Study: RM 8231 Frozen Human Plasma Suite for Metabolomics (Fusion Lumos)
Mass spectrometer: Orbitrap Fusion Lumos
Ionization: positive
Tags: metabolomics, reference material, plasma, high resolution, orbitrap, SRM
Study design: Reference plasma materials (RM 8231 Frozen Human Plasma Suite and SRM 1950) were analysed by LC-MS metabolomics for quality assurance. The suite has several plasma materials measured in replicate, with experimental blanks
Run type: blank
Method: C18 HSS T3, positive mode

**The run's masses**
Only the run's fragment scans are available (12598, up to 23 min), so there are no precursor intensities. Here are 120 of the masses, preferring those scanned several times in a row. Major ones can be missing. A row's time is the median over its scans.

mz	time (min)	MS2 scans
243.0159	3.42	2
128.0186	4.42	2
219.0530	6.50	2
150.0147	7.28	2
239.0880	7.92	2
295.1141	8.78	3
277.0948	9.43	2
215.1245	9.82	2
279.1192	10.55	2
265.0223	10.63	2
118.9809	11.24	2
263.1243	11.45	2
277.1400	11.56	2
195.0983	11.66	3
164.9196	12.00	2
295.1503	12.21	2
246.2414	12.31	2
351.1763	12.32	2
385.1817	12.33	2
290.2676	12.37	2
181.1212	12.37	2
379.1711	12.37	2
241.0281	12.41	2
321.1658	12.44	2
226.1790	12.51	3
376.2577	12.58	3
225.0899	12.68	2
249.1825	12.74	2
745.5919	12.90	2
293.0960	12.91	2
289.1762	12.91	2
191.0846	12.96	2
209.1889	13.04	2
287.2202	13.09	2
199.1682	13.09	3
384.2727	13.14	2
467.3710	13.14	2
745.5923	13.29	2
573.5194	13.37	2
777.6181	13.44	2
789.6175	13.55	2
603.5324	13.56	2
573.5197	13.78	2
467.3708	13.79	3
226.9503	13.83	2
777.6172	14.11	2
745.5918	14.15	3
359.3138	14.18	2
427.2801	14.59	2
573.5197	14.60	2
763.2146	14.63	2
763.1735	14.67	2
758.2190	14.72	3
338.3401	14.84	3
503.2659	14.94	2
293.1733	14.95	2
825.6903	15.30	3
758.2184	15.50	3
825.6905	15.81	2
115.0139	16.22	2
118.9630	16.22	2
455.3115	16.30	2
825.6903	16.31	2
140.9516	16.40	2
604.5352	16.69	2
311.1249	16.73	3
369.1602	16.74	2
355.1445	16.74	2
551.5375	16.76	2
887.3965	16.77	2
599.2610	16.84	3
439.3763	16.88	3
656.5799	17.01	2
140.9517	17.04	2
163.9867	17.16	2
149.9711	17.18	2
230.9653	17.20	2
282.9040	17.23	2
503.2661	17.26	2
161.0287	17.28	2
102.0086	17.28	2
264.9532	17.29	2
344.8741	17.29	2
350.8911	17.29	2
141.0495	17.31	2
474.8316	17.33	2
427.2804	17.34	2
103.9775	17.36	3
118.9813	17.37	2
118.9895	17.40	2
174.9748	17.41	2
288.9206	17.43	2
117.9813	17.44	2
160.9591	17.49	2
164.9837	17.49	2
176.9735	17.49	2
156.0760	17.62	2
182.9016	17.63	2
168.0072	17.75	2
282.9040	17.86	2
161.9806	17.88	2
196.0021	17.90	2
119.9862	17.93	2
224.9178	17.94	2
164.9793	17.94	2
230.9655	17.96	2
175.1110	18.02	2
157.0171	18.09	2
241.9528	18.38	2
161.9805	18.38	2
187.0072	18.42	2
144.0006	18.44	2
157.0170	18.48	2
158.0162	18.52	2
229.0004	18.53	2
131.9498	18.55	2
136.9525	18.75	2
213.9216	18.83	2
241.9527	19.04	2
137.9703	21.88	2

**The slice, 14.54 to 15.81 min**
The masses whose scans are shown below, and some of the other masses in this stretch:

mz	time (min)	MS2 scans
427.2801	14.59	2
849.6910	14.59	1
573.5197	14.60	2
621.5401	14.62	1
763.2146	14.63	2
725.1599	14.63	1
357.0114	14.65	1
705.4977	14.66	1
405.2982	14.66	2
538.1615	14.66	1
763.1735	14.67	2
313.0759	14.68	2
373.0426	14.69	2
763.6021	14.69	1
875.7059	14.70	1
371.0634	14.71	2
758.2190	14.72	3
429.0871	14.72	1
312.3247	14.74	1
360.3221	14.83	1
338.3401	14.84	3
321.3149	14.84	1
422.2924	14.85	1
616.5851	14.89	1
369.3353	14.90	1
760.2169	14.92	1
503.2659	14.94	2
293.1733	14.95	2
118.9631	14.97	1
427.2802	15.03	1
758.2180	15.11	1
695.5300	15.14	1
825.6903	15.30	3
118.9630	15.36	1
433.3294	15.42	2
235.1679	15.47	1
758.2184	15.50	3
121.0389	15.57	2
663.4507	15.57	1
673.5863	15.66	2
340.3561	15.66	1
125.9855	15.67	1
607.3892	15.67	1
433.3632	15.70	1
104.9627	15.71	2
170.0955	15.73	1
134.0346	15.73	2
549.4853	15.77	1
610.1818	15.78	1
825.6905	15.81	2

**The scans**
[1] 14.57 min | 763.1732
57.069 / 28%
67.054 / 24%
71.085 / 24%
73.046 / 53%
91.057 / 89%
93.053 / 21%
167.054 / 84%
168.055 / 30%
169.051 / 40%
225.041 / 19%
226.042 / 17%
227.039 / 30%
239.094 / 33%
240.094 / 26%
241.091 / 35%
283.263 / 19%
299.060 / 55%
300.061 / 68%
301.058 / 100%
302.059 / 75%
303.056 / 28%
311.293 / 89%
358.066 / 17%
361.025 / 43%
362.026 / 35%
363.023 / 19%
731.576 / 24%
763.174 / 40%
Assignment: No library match. No confident formula. Low-mass fragments fit 93.053 C3H9O3+, 71.085 C5H11+, 67.054 C5H7+, 57.069 C4H9+.

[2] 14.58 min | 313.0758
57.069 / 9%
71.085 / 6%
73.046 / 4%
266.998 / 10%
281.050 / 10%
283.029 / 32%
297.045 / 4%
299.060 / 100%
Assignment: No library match. No confident formula. Low-mass fragments fit 71.085 C5H11+, 57.069 C4H9+.

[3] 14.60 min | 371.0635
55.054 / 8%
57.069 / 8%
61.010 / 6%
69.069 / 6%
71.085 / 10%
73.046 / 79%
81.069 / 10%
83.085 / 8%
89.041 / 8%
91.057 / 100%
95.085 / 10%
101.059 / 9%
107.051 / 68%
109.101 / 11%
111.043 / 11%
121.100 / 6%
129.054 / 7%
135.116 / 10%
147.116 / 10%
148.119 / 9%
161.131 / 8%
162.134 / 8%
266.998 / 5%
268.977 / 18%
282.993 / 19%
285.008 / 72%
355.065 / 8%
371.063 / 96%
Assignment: Reads as siloxane background ion.

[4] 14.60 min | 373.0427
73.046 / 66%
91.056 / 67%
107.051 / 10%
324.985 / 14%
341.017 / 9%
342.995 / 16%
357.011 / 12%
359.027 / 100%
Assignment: Reads as siloxane background ion.

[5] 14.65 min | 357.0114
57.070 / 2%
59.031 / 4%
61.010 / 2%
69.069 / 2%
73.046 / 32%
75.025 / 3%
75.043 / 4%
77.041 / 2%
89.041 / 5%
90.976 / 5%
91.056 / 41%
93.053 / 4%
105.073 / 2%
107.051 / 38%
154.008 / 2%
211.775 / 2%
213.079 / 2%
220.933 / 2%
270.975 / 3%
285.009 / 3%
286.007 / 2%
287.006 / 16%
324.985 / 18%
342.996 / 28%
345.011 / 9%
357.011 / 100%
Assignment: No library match. No confident formula. Losses from the precursor: CH4O to 324.985. Low-mass fragments fit 93.053 C3H9O3+, 75.043 C3H7O2+.

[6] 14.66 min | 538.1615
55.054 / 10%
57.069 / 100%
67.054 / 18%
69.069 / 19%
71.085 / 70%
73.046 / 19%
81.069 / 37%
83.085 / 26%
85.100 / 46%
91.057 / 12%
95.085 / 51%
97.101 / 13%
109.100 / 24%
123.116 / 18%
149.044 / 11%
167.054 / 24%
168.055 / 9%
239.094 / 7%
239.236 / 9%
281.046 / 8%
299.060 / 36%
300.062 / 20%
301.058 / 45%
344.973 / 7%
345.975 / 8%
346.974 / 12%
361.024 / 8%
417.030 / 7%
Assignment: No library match. No confident formula. Low-mass fragments fit 95.085 C7H11+, 85.100 C6H13+, 81.069 C6H9+, 71.085 C5H11+, 57.069 C4H9+.

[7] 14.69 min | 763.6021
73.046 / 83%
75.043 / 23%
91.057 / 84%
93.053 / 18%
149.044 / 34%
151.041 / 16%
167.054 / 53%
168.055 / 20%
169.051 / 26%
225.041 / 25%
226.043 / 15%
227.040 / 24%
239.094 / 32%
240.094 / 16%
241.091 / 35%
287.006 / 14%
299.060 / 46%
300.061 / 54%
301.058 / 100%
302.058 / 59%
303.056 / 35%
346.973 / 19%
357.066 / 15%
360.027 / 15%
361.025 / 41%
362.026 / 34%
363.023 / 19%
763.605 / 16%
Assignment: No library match. No confident formula. Low-mass fragments fit 93.053 C3H9O3+, 75.043 C3H7O2+.

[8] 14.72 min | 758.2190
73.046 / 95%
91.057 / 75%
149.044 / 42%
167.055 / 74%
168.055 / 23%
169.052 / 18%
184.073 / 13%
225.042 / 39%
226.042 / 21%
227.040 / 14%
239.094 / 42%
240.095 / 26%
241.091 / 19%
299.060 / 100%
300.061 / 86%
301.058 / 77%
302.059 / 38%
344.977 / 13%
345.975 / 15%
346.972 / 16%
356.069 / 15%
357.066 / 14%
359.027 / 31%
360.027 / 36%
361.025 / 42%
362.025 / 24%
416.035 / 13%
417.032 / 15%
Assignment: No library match. No confident formula.

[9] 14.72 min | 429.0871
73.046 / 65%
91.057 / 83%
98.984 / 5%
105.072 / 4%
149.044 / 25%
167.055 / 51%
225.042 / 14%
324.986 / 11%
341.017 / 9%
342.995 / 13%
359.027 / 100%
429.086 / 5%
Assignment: Reads as siloxane background ion.

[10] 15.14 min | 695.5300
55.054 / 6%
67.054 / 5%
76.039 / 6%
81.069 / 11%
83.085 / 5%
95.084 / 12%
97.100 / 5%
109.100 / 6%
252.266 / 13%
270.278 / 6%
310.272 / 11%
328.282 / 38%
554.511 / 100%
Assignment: C36H76N2O8P+; most likely C36H72NO8P as [M+NH4]+. No structure assigned.

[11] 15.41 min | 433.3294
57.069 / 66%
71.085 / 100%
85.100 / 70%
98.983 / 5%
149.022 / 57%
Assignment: The ion is C27H45O4+.

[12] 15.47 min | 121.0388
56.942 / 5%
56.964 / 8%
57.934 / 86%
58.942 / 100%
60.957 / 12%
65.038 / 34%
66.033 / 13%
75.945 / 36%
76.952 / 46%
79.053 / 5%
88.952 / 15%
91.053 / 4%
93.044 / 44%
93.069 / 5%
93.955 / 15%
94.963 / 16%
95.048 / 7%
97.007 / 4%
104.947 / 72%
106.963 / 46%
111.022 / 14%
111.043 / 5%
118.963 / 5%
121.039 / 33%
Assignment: Best ion formula, uncertain: C6H5N2O+. This ion alone may not settle the call. Much of the strong signal is not assigned to this ion.

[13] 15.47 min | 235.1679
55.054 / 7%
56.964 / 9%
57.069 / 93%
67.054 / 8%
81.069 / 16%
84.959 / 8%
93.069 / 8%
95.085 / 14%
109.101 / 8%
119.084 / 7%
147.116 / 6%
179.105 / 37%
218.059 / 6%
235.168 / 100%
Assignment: Tentatively 3,5-Ditert-butyl-4-hydroxybenzaldehyde, CC(C)(C)c1cc(C=O)cc(C(C)(C)C)c1O or a related isomer (C15H22O2, [M+H]+).
Structure candidates for C15H22O2 [M+H]+, most likely first:
  0.26 3,5-Ditert-butyl-4-hydroxybenzaldehyde, CC(C)(C)c1cc(C=O)cc(C(C)(C)C)c1O
  0.12 3,5-Di-tert-butylsalicylaldehyde, CC(C)(C)c1cc(C=O)c(O)c(C(C)(C)C)c1
  0.62 none of these

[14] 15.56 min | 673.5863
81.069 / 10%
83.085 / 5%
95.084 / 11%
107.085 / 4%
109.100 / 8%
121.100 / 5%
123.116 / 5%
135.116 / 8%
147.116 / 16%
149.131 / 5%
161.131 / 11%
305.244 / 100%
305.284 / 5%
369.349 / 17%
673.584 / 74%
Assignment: C45H78NaO2+; most likely C45H78O2 as [M+Na]+. No structure assigned.

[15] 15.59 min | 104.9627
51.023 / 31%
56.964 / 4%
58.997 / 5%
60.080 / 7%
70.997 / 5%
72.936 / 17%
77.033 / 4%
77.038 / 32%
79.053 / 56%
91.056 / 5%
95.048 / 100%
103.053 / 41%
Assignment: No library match. No confident formula. Losses from the precursor: CH4O to 72.936.

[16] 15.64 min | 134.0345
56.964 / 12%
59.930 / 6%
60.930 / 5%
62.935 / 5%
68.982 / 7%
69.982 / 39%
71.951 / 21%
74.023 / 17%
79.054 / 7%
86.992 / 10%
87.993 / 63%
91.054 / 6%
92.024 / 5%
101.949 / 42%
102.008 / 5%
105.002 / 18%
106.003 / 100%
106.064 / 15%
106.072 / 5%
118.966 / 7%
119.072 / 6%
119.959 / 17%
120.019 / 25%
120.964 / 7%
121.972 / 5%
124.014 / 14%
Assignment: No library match. No confident formula. Losses from the precursor: C2H4 to 106.003, C2H6O to 87.993. Low-mass fragments fit 79.054 C6H7+.

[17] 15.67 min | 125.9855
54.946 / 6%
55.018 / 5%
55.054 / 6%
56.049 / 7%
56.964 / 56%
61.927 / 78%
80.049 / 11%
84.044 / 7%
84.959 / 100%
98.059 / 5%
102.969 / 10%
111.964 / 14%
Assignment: Reads as inorganic or metal-containing ion.

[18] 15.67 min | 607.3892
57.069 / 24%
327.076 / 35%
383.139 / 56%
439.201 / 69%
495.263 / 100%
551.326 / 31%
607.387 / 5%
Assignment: C38H56O4P+; most likely C38H55O4P as [M+H]+. No structure assigned.
Structure candidates for C38H55O4P [M+H]+, most likely first:
  0.15 CC(C)(C)c1ccc(OP(=O)(Oc2ccc(C(C)(C)C)cc2C(C)(C)C)Oc2ccc(C(C)(C)C)cc2C(C)(C)C)cc1 (in silico)
  0.14 (2-tert-butylphenyl) bis(2,4-ditert-butylphenyl) phosphate, CC(C)(C)c1ccc(OP(=O)(Oc2ccccc2C(C)(C)C)Oc2ccc(C(C)(C)C)cc2C(C)(C)C)c(C(C)(C)C)c1
  0.71 none of these

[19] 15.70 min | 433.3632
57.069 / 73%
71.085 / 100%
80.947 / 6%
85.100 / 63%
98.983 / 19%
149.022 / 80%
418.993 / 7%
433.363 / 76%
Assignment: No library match. Ranked ion formulas (unconfirmed): C26H50NaO3+ 0.11. Low-mass fragments fit 85.100 C6H13+, 71.085 C5H11+, 57.069 C4H9+.

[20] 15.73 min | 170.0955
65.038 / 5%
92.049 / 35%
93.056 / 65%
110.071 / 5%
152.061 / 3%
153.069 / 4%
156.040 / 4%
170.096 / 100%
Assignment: Assigned product ions: 153.069 C12H9+, 92.049 C6H6N+, 65.038 C5H5+. C12H11N, seen as [M+H]+. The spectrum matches Diphenylamine, c1ccccc1Nc1ccccc1 (MSI level 2).

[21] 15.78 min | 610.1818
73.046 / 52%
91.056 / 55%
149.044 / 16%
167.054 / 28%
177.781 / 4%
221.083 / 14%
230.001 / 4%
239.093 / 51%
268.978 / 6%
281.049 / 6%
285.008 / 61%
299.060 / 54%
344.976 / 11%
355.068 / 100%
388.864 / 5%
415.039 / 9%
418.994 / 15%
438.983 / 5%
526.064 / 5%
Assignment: Reads as siloxane background ion.

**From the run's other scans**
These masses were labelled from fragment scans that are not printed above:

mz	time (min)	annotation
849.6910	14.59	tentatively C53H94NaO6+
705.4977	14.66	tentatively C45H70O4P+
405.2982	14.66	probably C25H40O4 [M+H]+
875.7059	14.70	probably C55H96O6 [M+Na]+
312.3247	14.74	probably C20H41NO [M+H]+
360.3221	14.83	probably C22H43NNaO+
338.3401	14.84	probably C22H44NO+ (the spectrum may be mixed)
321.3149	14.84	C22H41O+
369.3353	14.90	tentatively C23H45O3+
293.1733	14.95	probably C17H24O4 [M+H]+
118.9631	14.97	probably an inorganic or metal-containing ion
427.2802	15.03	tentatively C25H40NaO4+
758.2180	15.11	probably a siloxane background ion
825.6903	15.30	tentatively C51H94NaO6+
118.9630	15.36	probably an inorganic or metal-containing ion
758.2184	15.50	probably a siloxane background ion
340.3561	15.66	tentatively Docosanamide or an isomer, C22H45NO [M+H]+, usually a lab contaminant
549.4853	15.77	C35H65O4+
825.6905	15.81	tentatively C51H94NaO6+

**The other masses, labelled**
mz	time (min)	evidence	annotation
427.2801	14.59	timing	probably [M+Na]+ of the molecule that gives 405.2982 (C25H40O4)
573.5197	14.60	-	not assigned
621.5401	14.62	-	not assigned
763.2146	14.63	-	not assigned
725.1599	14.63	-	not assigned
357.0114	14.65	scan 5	not assigned
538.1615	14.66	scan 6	not assigned
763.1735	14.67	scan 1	not assigned
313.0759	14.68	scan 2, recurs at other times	not assigned (perhaps background, or a peak's tail)
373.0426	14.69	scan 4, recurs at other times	probably a siloxane background ion (perhaps background, or a peak's tail)
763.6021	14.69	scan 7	not assigned
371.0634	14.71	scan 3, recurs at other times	probably a siloxane background ion (perhaps background, or a peak's tail)
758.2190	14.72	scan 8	not assigned
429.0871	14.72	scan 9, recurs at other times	probably a siloxane background ion (perhaps background, or a peak's tail)
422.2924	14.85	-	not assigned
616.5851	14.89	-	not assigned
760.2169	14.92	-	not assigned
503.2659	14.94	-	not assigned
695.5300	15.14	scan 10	probably C36H72NO8P [M+NH4]+
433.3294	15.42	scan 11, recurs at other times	C27H45O4+ (perhaps background, or a peak's tail)
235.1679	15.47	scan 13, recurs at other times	tentatively 3,5-Ditert-butyl-4-hydroxybenzaldehyde or an isomer, C15H22O2 [M+H]+, usually a lab contaminant (perhaps background, or a peak's tail)
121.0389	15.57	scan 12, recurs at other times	tentatively C6H5N2O+ (the spectrum may be mixed) (perhaps background, or a peak's tail)
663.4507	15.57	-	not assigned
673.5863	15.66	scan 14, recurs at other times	probably C45H78O2 [M+Na]+ (perhaps background, or a peak's tail)
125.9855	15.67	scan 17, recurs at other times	probably an inorganic or metal-containing ion (perhaps background, or a peak's tail)
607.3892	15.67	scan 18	probably C38H55O4P [M+H]+
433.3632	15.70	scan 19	not assigned
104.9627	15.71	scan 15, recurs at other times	not assigned (perhaps background, or a peak's tail)
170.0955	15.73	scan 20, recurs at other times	putatively Diphenylamine, C12H11N [M+H]+ (perhaps background, or a peak's tail)
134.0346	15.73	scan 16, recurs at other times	not assigned (perhaps background, or a peak's tail)
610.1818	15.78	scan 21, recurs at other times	probably a siloxane background ion (perhaps background, or a peak's tail)

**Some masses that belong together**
- At 14.66 min, 2 masses probably come from one molecule, C25H40O4: 405.2982 [M+H]+ and 427.2801 [M+Na]+.